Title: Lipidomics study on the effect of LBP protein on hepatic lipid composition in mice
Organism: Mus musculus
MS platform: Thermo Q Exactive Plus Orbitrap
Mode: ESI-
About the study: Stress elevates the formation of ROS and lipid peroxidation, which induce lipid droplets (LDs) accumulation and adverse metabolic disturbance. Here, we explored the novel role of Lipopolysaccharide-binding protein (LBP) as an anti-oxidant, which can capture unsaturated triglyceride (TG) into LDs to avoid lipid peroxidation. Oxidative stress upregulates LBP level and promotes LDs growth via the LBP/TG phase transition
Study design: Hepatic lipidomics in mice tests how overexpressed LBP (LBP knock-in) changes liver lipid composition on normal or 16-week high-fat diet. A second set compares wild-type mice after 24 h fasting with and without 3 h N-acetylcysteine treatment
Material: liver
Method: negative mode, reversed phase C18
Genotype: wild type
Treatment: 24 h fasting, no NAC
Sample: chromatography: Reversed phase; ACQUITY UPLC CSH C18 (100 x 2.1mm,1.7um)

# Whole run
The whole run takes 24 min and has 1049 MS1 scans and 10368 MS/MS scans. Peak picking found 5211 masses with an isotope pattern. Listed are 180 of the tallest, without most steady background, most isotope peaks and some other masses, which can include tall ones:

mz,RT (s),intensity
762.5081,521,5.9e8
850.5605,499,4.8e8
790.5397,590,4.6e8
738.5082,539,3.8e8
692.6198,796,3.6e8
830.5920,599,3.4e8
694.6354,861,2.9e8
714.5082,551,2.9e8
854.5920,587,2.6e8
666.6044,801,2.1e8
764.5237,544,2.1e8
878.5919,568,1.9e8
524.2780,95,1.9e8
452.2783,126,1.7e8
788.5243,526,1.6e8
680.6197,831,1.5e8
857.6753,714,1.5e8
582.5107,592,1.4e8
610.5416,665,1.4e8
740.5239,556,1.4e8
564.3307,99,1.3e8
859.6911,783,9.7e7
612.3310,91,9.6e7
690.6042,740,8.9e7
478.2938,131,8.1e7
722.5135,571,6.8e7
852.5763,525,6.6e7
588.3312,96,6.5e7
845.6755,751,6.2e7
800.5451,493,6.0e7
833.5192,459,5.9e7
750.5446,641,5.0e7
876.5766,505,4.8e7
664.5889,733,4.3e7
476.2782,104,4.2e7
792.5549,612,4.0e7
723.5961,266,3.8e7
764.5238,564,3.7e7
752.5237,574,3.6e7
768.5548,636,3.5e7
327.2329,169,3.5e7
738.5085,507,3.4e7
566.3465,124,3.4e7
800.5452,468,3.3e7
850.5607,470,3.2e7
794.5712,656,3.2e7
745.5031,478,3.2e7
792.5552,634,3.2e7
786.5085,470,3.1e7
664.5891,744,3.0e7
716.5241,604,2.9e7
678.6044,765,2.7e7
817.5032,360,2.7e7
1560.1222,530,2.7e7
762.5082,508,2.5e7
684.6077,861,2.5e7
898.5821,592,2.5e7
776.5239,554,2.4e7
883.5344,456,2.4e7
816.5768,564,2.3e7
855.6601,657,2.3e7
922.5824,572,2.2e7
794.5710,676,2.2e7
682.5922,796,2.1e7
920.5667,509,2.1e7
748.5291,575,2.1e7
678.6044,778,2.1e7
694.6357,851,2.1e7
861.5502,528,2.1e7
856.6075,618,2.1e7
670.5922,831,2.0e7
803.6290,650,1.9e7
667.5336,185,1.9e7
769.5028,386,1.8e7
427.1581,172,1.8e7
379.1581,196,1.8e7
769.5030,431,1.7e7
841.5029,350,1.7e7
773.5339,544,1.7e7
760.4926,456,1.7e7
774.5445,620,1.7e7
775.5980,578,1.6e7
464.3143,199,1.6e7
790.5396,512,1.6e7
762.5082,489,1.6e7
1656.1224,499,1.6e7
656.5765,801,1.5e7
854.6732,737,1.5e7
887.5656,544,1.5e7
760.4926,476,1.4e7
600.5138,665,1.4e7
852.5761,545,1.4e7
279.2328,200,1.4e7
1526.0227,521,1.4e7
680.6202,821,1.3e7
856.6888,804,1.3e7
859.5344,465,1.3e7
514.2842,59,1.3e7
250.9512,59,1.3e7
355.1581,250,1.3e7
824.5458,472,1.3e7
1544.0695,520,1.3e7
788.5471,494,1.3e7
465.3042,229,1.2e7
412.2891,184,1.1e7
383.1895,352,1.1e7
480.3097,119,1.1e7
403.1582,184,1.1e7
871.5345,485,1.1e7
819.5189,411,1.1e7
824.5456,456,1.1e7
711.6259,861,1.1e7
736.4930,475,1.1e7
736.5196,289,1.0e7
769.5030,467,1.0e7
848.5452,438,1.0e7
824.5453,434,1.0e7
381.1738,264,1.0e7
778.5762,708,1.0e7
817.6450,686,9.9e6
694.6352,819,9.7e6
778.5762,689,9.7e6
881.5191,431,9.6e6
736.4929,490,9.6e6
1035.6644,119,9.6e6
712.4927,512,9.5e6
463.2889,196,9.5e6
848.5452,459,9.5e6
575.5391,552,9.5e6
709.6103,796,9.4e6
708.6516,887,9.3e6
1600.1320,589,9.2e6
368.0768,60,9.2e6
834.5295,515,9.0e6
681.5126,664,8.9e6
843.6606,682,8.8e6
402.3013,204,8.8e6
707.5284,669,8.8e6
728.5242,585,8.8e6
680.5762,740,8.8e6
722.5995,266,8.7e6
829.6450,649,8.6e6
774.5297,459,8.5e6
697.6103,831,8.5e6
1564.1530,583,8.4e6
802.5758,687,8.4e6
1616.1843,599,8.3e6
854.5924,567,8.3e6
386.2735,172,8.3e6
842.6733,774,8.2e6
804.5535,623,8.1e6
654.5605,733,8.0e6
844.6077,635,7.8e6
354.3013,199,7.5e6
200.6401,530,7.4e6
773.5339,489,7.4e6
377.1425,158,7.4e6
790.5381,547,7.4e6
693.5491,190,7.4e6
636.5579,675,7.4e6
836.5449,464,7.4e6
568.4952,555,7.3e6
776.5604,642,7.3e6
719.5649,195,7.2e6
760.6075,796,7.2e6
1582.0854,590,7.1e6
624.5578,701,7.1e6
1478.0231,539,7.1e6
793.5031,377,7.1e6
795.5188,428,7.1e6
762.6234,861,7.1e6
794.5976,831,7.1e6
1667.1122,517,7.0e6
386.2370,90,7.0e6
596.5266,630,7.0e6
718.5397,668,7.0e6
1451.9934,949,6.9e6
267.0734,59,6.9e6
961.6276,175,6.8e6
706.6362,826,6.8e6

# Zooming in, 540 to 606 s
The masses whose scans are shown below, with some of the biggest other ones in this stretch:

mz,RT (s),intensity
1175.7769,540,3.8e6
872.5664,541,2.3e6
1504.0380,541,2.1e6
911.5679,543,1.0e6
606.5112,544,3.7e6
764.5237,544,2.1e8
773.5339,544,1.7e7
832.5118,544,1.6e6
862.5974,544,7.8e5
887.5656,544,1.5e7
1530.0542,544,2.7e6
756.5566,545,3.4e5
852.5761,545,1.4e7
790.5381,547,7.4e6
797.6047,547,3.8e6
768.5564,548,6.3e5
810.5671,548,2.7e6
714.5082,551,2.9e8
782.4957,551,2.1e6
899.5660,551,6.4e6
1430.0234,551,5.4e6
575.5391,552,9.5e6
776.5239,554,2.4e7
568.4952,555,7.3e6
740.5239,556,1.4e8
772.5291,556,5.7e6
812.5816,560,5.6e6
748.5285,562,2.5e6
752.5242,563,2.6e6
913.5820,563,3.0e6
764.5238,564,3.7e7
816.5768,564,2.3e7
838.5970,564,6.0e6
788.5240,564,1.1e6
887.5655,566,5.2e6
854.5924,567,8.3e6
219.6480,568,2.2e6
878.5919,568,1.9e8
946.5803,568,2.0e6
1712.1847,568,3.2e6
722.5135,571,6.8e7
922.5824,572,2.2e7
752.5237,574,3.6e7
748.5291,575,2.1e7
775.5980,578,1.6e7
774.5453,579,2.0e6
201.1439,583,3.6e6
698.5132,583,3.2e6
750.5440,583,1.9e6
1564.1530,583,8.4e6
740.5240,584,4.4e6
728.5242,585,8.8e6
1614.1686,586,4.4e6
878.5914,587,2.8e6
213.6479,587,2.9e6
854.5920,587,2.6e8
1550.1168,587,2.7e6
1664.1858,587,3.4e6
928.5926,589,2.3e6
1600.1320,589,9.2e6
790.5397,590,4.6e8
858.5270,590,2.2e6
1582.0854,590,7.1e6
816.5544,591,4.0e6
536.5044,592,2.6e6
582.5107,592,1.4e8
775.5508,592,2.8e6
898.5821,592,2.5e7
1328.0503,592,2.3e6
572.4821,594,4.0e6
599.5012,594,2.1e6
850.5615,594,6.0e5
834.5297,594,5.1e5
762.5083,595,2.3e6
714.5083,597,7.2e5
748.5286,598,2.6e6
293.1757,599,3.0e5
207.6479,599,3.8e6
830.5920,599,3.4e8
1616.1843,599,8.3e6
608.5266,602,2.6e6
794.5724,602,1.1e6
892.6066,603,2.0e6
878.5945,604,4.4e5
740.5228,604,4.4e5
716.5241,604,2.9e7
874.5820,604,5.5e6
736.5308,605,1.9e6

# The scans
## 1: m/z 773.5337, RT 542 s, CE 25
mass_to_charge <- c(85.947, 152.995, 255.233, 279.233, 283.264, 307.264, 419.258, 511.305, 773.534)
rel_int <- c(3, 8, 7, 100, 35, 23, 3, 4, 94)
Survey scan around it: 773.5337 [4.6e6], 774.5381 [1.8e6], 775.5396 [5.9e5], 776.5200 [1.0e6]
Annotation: Assigned product ions: 283.264 C18H35O2-, 279.233 C18H31O2-. Fragments are those of a phosphatidylglycerol (or its isomer BMP). Mass fits PG 18:0_18:2, C42H79O10P, as [M-H]-.

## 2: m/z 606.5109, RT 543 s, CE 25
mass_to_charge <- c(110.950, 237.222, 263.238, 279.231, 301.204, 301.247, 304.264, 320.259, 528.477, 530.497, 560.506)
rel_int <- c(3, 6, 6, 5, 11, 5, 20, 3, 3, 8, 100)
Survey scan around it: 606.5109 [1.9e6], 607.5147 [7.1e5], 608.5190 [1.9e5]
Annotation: Assigned ions: 560.506 C36H66NO3-, 304.264 C20H34NO-. The ion is C37H68NO5-.

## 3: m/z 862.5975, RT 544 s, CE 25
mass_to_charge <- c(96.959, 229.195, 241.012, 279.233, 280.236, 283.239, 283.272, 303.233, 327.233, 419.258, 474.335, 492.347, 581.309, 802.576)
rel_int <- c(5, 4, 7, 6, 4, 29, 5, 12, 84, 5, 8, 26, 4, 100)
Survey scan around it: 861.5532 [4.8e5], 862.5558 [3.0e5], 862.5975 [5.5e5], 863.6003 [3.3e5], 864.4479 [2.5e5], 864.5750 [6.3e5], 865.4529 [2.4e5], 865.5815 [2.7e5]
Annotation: Fragments: 802.576 C47H81NO7P-, 492.347 C32H46NO3-, 327.233 C22H31O2-. Ion C49H85NO9P-, likely [M+HCOO]- of C48H84NO7P; structure open. Class: Glycerophospholipids.

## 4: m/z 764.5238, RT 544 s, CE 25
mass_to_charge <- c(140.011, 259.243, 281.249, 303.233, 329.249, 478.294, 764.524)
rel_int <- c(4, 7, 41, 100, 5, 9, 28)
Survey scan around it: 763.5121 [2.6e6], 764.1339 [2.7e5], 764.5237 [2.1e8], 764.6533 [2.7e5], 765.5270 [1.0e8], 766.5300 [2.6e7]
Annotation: Fragments: 478.294 C23H45NO7P-, 329.249 C22H33O2-, 303.233 C20H31O2-, 281.249 C18H33O2-, 259.243 C19H31-. The fragments point to phosphatidylethanolamine: PE 18:1_20:4, C43H76NO8P, [M-H]-.

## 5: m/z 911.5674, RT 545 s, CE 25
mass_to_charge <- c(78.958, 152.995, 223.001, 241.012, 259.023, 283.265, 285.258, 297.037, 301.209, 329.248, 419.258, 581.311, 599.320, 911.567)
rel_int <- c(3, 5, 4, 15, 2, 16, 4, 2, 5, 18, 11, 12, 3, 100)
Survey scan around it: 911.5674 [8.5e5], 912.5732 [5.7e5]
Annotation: Assigned ions: 329.248 C22H33O2-, 285.258 C21H33-, 283.265 C18H35O2-, 241.012 C6H10O8P-, 223.001 C6H8O7P-, 152.995 C3H6O5P-. Fragments are those of a phosphatidylinositol. Mass fits PI 18:0_22:5, C49H85O13P, as [M-H]-. Chain lengths come from the fragments; sn-positions and double-bond positions are open.

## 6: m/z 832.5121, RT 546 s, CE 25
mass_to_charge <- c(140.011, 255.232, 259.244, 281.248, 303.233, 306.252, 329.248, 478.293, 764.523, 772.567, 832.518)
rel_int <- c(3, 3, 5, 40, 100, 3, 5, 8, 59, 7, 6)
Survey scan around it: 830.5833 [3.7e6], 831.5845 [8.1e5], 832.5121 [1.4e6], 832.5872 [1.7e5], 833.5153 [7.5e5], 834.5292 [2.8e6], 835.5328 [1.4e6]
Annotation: Appears at about the same time as scan 4, and together they fit one molecule, C43H76NO8P, as [M-H]- there and [M-H+HCOONa]- here. Lipid PE 38:5 (C43H76NO8P, [M-H+HCOONa]-); chains and positions are not fixed. This ion alone may not settle the call.

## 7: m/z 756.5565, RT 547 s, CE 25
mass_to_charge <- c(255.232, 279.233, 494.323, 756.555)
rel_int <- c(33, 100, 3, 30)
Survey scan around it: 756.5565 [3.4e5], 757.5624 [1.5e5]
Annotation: Peaks explained: 279.233 C18H31O2-, 255.232 C16H31O2-. Ion C42H79NO8P-, likely [M-H]- of C42H80NO8P; structure open.

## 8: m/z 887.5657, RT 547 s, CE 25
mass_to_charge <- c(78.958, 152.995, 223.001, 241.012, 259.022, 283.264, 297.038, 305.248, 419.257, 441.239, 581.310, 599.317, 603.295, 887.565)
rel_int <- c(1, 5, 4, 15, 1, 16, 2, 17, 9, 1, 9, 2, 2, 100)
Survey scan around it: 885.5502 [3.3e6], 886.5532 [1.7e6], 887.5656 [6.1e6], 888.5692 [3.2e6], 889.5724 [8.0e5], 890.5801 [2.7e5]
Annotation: Assigned ions: 305.248 C20H33O2-, 283.264 C18H35O2-. phosphatidylinositol; PI 18:0_20:3; C47H85O13P; [M-H]-.

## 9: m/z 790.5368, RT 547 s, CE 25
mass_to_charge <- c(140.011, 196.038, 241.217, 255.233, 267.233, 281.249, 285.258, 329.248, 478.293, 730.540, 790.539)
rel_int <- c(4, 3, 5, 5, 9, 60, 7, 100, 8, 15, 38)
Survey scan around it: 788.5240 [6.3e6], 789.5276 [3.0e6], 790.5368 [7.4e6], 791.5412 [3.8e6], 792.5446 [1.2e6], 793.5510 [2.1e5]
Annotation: Peaks explained: 478.293 C23H45NO7P-, 329.248 C22H33O2-, 281.249 C18H33O2-, 267.233 C17H31O2-. The fragments point to phosphatidylethanolamine: PE 18:1_22:5, C45H78NO8P, [M-H]-.

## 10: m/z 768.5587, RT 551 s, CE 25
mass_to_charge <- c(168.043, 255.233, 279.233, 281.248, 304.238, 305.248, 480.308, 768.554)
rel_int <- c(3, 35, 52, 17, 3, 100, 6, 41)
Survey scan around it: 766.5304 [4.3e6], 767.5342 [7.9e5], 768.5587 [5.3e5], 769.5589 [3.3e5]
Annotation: Assigned ions: 480.308 C23H47NO7P-, 305.248 C20H33O2-, 281.248 C18H33O2-, 279.233 C18H31O2-, 255.233 C16H31O2-. Lipid PE 38:3 (C43H80NO8P, [M-H]-); chains and positions are not fixed.

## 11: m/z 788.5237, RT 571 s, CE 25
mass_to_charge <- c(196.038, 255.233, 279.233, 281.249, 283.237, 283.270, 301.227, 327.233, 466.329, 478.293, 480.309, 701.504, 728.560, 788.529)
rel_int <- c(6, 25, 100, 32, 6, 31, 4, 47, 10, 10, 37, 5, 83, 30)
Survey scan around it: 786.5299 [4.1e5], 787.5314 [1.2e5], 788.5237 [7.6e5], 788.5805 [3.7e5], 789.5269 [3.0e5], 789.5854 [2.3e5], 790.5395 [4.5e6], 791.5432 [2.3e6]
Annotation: Assigned ions: 480.309 C23H47NO7P-, 327.233 C22H31O2-, 279.233 C18H31O2-. Lipid: PE 18:1_22:6 (C45H76NO8P, [M-H]-). Double-bond positions are not determined.

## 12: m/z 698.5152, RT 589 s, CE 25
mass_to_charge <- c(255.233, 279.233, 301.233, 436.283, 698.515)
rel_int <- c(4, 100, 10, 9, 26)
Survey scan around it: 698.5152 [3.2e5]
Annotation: Peaks explained: 436.283 C21H43NO6P-, 279.233 C18H31O2-, 255.233 C16H31O2-. Ion C39H73NO7P-, likely [M-H]- of C39H74NO7P; structure open.

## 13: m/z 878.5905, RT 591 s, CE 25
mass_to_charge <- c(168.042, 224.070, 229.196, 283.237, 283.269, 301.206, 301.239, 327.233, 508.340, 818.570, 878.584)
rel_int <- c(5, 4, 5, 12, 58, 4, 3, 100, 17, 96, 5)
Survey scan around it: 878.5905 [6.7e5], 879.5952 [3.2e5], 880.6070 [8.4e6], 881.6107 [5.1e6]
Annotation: Assigned ions: 818.570 C47H81NO8P-, 508.340 C25H51NO7P-, 327.233 C22H31O2-, 168.042 C4H11NO4P-. Ion C49H85NO10P-, likely [M+HCOO]- of C48H84NO8P; structure open. Class: Glycerophospholipids.

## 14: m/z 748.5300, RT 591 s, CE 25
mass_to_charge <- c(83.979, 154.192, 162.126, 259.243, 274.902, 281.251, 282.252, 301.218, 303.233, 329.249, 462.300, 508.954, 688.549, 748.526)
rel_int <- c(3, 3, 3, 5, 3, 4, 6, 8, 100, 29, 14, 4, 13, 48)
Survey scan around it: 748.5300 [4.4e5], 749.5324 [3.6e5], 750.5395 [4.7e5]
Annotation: Peaks explained: 329.249 C22H33O2-, 303.233 C20H31O2-, 259.243 C19H31-. Ion C43H75NO7P-, likely [M-H]- of C43H76NO7P; structure open.

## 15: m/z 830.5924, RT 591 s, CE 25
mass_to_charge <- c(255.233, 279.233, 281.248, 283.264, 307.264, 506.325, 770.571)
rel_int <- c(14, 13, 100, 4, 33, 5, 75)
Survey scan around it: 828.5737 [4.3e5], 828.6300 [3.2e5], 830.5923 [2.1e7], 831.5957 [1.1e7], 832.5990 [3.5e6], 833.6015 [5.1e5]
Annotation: Assigned product ions: 770.571 C43H81NO8P-, 307.264 C20H35O2-, 281.248 C18H33O2-, 255.233 C16H31O2-. The fragments point to phosphatidylcholine: PC 18:1_18:1, C44H84NO8P, [M+HCOO]-.

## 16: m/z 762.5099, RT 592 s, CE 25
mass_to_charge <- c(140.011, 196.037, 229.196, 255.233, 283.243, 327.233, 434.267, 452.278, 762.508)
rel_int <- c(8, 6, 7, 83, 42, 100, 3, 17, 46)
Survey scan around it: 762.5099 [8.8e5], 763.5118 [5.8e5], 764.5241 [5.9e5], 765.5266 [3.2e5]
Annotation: Assigned ions: 327.233 C22H31O2-, 283.243 C21H31-, 255.233 C16H31O2-. Lipid: PE 16:0_22:6 (C43H74NO8P, [M-H]-).

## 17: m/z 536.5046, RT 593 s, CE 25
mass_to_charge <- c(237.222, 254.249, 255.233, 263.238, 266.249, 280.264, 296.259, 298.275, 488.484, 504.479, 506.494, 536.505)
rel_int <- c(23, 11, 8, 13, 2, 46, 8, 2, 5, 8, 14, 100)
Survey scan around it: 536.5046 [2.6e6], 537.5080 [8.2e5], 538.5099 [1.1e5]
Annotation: The precursor loses CH2O (formaldehyde) to 506.494. [M-H]- of Cer 34:1;O2, C34H67NO3; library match, given at the level the spectrum supports. Only the total of carbons and double bonds is known.

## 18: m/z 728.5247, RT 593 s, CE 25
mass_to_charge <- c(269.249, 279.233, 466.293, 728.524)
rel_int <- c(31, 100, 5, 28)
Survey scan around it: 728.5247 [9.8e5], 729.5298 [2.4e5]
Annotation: Assigned ions: 466.293 C22H45NO7P-, 279.233 C18H31O2-, 269.249 C17H33O2-. phosphatidylethanolamine; PE 17:0_18:2; C40H76NO8P; [M-H]-. Double-bond positions are not determined.

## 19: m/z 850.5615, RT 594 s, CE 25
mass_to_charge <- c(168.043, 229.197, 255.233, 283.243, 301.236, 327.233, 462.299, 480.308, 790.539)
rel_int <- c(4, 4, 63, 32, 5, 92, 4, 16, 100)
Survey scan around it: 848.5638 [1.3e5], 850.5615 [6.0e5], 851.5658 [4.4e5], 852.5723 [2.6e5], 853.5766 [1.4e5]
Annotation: Assigned ions: 790.539 C45H77NO8P-, 327.233 C22H31O2-, 255.233 C16H31O2-. [M+HCOO]- of PC 16:0_22:6, C46H80NO8P (rule-based lipid annotation). Chain lengths come from the fragments; sn-positions and double-bond positions are open.

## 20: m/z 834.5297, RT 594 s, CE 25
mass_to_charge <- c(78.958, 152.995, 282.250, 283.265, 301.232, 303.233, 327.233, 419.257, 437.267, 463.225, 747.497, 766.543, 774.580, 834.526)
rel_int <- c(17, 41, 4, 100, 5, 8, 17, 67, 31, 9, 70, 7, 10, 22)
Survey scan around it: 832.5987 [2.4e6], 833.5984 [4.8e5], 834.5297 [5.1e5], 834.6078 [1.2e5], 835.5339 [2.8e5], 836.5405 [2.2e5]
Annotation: Fragments: 747.497 C43H72O8P-, 419.257 C21H40O6P-, 283.265 C18H35O2-, 152.995 C3H6O5P-. [M-H]- of PS 18:0_22:6, C46H78NO10P (rule-based lipid annotation). Double-bond positions are not determined.

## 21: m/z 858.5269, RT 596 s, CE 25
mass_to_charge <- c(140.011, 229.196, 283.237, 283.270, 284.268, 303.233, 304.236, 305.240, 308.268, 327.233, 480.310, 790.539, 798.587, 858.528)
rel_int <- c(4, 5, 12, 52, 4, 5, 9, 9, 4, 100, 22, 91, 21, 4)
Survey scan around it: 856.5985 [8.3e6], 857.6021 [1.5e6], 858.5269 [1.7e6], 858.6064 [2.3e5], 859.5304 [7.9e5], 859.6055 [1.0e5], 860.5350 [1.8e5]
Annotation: Lipid PE 40:6 (C45H78NO8P, [M-H+HCOONa]-); chains and positions are not fixed. This ion alone may not settle the call.

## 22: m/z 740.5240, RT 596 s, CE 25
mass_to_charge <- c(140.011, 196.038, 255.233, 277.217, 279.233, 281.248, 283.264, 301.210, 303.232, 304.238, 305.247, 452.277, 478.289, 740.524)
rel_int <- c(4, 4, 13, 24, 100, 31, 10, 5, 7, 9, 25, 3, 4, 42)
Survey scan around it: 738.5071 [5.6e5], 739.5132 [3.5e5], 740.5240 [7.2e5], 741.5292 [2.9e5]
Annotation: Peaks explained: 281.248 C18H33O2-, 279.233 C18H31O2-. [M-H]- of PE 36:3, C41H76NO8P (rule-based lipid annotation). Sum composition; the individual chains are not resolved.

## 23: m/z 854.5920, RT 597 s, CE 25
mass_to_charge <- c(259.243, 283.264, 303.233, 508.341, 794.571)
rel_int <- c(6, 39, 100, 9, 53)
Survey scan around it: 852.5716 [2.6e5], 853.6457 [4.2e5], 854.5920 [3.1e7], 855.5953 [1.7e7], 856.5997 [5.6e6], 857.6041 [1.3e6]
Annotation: Fragments: 794.571 C45H81NO8P-, 508.341 C25H51NO7P-, 303.233 C20H31O2-, 283.264 C18H35O2-, 259.243 C19H31-. phosphatidylcholine; PC 18:0_20:4; C46H84NO8P; [M+HCOO]-.

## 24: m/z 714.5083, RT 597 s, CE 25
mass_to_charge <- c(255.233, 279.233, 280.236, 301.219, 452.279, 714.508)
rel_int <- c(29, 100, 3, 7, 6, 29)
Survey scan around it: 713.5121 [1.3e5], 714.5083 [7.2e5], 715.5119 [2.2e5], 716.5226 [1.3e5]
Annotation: Assigned ions: 279.233 C18H31O2-, 255.233 C16H31O2-. [M-H]- of PE 16:0_18:2, C39H74NO8P (rule-based lipid annotation).

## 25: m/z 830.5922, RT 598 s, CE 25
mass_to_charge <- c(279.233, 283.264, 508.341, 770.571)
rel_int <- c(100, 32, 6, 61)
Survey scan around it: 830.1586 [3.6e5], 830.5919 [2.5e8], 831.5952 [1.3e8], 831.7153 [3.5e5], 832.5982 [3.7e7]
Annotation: Assigned product ions: 770.571 C43H81NO8P-, 508.341 C25H51NO7P-, 283.264 C18H35O2-, 279.233 C18H31O2-. Level 3: PC 18:0_18:2 | C44H84NO8P | [M+HCOO]-. Double-bond positions are not determined.

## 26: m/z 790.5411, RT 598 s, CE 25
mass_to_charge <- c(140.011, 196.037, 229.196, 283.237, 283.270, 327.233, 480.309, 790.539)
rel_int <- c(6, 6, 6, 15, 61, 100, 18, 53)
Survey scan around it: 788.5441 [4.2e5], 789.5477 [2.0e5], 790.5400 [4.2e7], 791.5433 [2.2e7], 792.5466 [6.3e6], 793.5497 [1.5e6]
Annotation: Appears at about the same time as scan 21, and together they fit one molecule, C45H78NO8P, as [M-H+HCOONa]- there and [M-H]- here. The ion is then C45H77NO8P-.

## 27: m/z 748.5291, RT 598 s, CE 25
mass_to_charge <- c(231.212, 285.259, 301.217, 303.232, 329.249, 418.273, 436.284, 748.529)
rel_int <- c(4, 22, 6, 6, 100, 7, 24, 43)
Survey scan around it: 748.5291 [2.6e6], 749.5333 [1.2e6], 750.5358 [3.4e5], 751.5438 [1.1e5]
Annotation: Ion C43H75NO7P-, likely [M-H]- of C43H76NO7P; structure open. Class: Glycerophospholipids.

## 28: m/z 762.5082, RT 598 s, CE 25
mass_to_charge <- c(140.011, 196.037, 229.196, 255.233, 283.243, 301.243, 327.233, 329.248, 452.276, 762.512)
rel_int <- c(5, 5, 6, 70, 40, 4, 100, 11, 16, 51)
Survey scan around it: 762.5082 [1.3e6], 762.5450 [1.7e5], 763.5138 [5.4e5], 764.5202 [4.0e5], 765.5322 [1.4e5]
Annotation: Assigned product ions: 327.233 C22H31O2-, 283.243 C21H31-, 255.233 C16H31O2-. PE 16:0_22:6, C43H74NO8P, [M-H]-; phosphatidylethanolamine by its class-specific fragments. Chain lengths come from the fragments; sn-positions and double-bond positions are open.

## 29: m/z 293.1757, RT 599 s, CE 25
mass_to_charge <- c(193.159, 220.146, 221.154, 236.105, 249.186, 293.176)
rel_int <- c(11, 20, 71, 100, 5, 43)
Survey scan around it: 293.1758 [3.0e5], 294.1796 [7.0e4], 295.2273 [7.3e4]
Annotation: Fragment formulas: 249.186 C16H25O2-, 221.154 C14H21O2-, 193.159 C13H21O-. The ion is C17H25O4-.

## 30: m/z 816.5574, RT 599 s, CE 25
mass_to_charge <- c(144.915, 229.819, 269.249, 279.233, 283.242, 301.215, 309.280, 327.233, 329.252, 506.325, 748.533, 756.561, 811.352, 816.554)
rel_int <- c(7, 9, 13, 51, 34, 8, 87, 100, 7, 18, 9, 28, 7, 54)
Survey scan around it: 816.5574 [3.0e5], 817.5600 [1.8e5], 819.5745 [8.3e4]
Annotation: Fragments: 327.233 C22H31O2-, 309.280 C20H37O2-, 283.242 C21H31-, 279.233 C18H31O2-. Ion C47H79NO8P-, likely [M-H]- of C47H80NO8P; structure open.

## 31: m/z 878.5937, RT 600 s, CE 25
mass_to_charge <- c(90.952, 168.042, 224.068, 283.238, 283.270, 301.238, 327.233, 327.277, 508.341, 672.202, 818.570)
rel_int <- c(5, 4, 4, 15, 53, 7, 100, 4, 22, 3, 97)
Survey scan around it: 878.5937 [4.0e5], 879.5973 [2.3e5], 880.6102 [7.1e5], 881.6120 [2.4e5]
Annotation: Fragment formulas: 818.570 C47H81NO8P-, 327.233 C22H31O2-, 301.238 C17H33O4-, 224.068 C7H15NO5P-. Ion C49H85NO10P-, likely [M+HCOO]- of C48H84NO8P; structure open.

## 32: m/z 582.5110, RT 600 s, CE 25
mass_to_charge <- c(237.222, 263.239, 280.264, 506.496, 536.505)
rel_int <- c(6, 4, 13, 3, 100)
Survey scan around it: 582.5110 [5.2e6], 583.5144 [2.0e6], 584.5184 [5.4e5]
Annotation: Appears at about the same time as scan 17, and together they fit one molecule, C34H67NO3, as [M-H]- there and [M+HCOO]- here. That would make the ion C35H68NO5-.

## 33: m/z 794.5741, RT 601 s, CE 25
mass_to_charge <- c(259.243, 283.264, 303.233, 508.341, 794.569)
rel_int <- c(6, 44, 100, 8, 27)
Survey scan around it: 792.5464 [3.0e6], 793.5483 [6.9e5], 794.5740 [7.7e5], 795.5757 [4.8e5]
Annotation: Assigned ions: 508.341 C25H51NO7P-, 303.233 C20H31O2-, 283.264 C18H35O2-. The ion is C45H81NO8P-. Class: Glycerophospholipids.

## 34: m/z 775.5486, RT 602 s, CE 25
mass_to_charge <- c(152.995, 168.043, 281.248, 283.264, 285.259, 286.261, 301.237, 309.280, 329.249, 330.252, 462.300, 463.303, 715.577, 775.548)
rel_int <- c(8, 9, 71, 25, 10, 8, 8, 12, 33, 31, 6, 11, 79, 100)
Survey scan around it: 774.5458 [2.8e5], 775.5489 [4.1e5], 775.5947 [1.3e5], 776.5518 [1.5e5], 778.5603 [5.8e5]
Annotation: Assigned ions: 329.249 C22H33O2-, 309.280 C20H37O2-, 285.259 C21H33-, 283.264 C18H35O2-, 281.248 C18H33O2-, 152.995 C3H6O5P-. PG 18:0_18:1, C42H81O10P, [M-H]-; phosphatidylglycerol (or its isomer BMP) by its class-specific fragments. Double-bond positions are not determined.

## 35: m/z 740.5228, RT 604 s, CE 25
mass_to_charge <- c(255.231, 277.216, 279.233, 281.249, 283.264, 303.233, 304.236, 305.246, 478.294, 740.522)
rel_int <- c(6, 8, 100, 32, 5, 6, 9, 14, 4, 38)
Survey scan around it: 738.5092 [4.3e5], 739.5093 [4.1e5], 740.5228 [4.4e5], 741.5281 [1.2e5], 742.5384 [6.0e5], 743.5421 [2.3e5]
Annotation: Peaks explained: 303.233 C20H31O2-, 281.249 C18H33O2-, 279.233 C18H31O2-, 277.216 C18H29O2-. [M-H]- of PE 18:1_18:2, C41H76NO8P (rule-based lipid annotation). Chain lengths come from the fragments; sn-positions and double-bond positions are open.

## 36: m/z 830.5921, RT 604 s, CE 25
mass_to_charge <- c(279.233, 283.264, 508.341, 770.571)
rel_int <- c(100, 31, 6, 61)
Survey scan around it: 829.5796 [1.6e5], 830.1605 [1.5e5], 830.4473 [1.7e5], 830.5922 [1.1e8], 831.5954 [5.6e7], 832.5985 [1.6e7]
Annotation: Peaks explained: 770.571 C43H81NO8P-, 508.341 C25H51NO7P-, 283.264 C18H35O2-, 279.233 C18H31O2-. Level 3: PC 18:0_18:2 | C44H84NO8P | [M+HCOO]-. Double-bond positions are not determined.

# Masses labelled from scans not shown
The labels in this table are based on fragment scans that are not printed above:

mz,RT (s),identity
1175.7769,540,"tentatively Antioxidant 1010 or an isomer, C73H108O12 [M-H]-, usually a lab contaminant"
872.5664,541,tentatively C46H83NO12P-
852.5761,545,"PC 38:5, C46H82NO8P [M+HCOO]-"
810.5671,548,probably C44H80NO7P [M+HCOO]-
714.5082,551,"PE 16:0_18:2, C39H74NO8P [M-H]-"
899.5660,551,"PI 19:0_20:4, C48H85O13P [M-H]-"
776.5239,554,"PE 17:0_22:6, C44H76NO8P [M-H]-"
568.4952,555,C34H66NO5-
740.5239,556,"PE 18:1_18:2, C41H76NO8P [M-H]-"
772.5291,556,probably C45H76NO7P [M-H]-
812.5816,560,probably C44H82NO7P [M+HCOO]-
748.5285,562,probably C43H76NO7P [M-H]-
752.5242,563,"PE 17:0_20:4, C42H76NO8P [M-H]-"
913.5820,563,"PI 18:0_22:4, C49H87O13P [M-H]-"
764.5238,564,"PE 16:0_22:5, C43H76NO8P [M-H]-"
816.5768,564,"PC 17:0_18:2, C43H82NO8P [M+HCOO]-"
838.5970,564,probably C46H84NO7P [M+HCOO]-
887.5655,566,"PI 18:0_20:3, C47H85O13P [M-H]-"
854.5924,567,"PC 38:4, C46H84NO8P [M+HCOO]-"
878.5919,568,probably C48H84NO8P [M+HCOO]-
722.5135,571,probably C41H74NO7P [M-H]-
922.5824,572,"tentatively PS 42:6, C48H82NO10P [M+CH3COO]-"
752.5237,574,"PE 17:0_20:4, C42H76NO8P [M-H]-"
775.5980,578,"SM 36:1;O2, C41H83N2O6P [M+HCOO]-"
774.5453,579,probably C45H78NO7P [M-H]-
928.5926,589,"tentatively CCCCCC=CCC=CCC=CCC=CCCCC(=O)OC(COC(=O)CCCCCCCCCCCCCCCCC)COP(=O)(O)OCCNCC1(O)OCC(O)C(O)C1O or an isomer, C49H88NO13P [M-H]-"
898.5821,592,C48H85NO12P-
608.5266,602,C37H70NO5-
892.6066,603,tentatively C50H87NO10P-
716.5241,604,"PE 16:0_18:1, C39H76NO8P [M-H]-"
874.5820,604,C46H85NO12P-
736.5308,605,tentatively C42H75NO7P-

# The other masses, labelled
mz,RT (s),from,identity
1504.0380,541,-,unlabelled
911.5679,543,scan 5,"PI 18:0_22:5, C49H85O13P [M-H]-"
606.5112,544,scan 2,C37H68NO5-
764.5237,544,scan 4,"PE 18:1_20:4, C43H76NO8P [M-H]-"
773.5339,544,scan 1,"PG 18:0_18:2 or its isomer BMP, C42H79O10P [M-H]-"
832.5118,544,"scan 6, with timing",probably [M-H+HCOONa]- of the molecule that gives 764.5237 (PE 18:1_20:4)
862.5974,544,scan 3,probably C48H84NO7P [M+HCOO]-
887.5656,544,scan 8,"PI 18:0_20:3, C47H85O13P [M-H]-"
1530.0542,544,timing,probably [2M-H]- of the molecule that gives 764.5237 (PE 18:1_20:4)
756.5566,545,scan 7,probably C42H80NO8P [M-H]-
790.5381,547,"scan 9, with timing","PE 18:1_22:5, C45H78NO8P [M-H]-, though it may just be [M+Na-2H]- of the molecule that gives 768.5564 (PE 38:3)"
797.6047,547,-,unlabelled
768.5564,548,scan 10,"PE 38:3, C43H80NO8P [M-H]-"
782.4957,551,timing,probably [M-H+HCOONa]- of the molecule that gives 714.5082 (PE 16:0_18:2)
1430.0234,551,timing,probably [2M-H]- of the molecule that gives 714.5082 (PE 16:0_18:2)
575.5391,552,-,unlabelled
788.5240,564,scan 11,"PE 18:1_22:6, C45H76NO8P [M-H]-"
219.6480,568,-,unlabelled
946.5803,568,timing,probably [M+HCOO+HCOONa]- of the molecule that gives 878.5919 (C48H84NO8P)
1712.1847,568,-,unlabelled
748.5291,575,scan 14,probably C43H76NO7P [M-H]-
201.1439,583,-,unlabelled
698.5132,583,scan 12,probably C39H74NO7P [M-H]-
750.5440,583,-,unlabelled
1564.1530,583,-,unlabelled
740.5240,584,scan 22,"PE 36:3, C41H76NO8P [M-H]-"
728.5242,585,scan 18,"PE 17:0_18:2, C40H76NO8P [M-H]-"
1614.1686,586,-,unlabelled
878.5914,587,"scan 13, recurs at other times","probably C48H84NO8P [M+HCOO]- (perhaps background, or a peak's tail)"
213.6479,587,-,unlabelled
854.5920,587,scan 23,"PC 18:0_20:4, C46H84NO8P [M+HCOO]-"
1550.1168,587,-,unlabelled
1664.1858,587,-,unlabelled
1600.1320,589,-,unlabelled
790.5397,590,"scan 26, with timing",probably [M-H]- of the molecule that gives 858.5270 (likely PE 40:6)
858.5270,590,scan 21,"likely PE 40:6, C45H78NO8P [M-H+HCOONa]-"
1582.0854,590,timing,probably [2M-H]- of the molecule that gives 858.5270 (likely PE 40:6)
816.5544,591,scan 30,probably C47H80NO8P [M-H]-
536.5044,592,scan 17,"putatively Cer 34:1;O2, C34H67NO3 [M-H]-"
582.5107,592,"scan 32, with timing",probably [M+HCOO]- of the molecule that gives 536.5044 (putatively Cer 34:1;O2)
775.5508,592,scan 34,"PG 18:0_18:1 or its isomer BMP, C42H81O10P [M-H]-"
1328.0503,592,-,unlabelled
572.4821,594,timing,probably [M+Cl]- of the molecule that gives 536.5044 (putatively Cer 34:1;O2)
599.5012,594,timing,probably [M+NO3]- of the molecule that gives 536.5044 (putatively Cer 34:1;O2)
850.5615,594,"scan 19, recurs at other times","PC 16:0_22:6, C46H80NO8P [M+HCOO]- (perhaps background, or a peak's tail)"
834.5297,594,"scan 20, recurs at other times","PS 18:0_22:6, C46H78NO10P [M-H]- (perhaps background, or a peak's tail)"
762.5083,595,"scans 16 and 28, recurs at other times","PE 16:0_22:6, C43H74NO8P [M-H]- (perhaps background, or a peak's tail)"
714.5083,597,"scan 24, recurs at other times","PE 16:0_18:2, C39H74NO8P [M-H]- (perhaps background, or a peak's tail)"
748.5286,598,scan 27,probably C43H76NO7P [M-H]-
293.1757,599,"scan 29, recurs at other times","C17H25O4- (perhaps background, or a peak's tail)"
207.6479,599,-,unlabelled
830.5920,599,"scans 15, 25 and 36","PC 18:1_18:1, C44H84NO8P [M+HCOO]-"
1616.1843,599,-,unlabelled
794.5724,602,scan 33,C45H81NO8P-
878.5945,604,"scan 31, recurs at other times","probably C48H84NO8P [M+HCOO]- (perhaps background, or a peak's tail)"
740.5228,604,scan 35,"PE 18:1_18:2, C41H76NO8P [M-H]-"

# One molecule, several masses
- At 544 s, 3 masses probably come from one molecule, PE 18:1_20:4 (C43H76NO8P): 764.5237 [M-H]-, 832.5118 [M-H+HCOONa]- and 1530.0542 [2M-H]-.
- At 551 s, 3 masses probably come from one molecule, PE 16:0_18:2 (C39H74NO8P): 714.5082 [M-H]-, 782.4957 [M-H+HCOONa]- and 1430.0234 [2M-H]-.
- At 568 s, 2 masses probably come from one molecule, C48H84NO8P: 878.5919 [M+HCOO]- and 946.5803 [M+HCOO+HCOONa]-.
- At 590 s, 3 masses probably come from one molecule, likely PE 40:6 (C45H78NO8P): 858.5270 [M-H+HCOONa]-, 790.5397 [M-H]- and 1582.0854 [2M-H]-.
- At 592 s, 4 masses probably come from one molecule, putatively Cer 34:1;O2 (C34H67NO3): 536.5044 [M-H]-, 582.5107 [M+HCOO]-, 572.4821 [M+Cl]- and 599.5012 [M+NO3]-.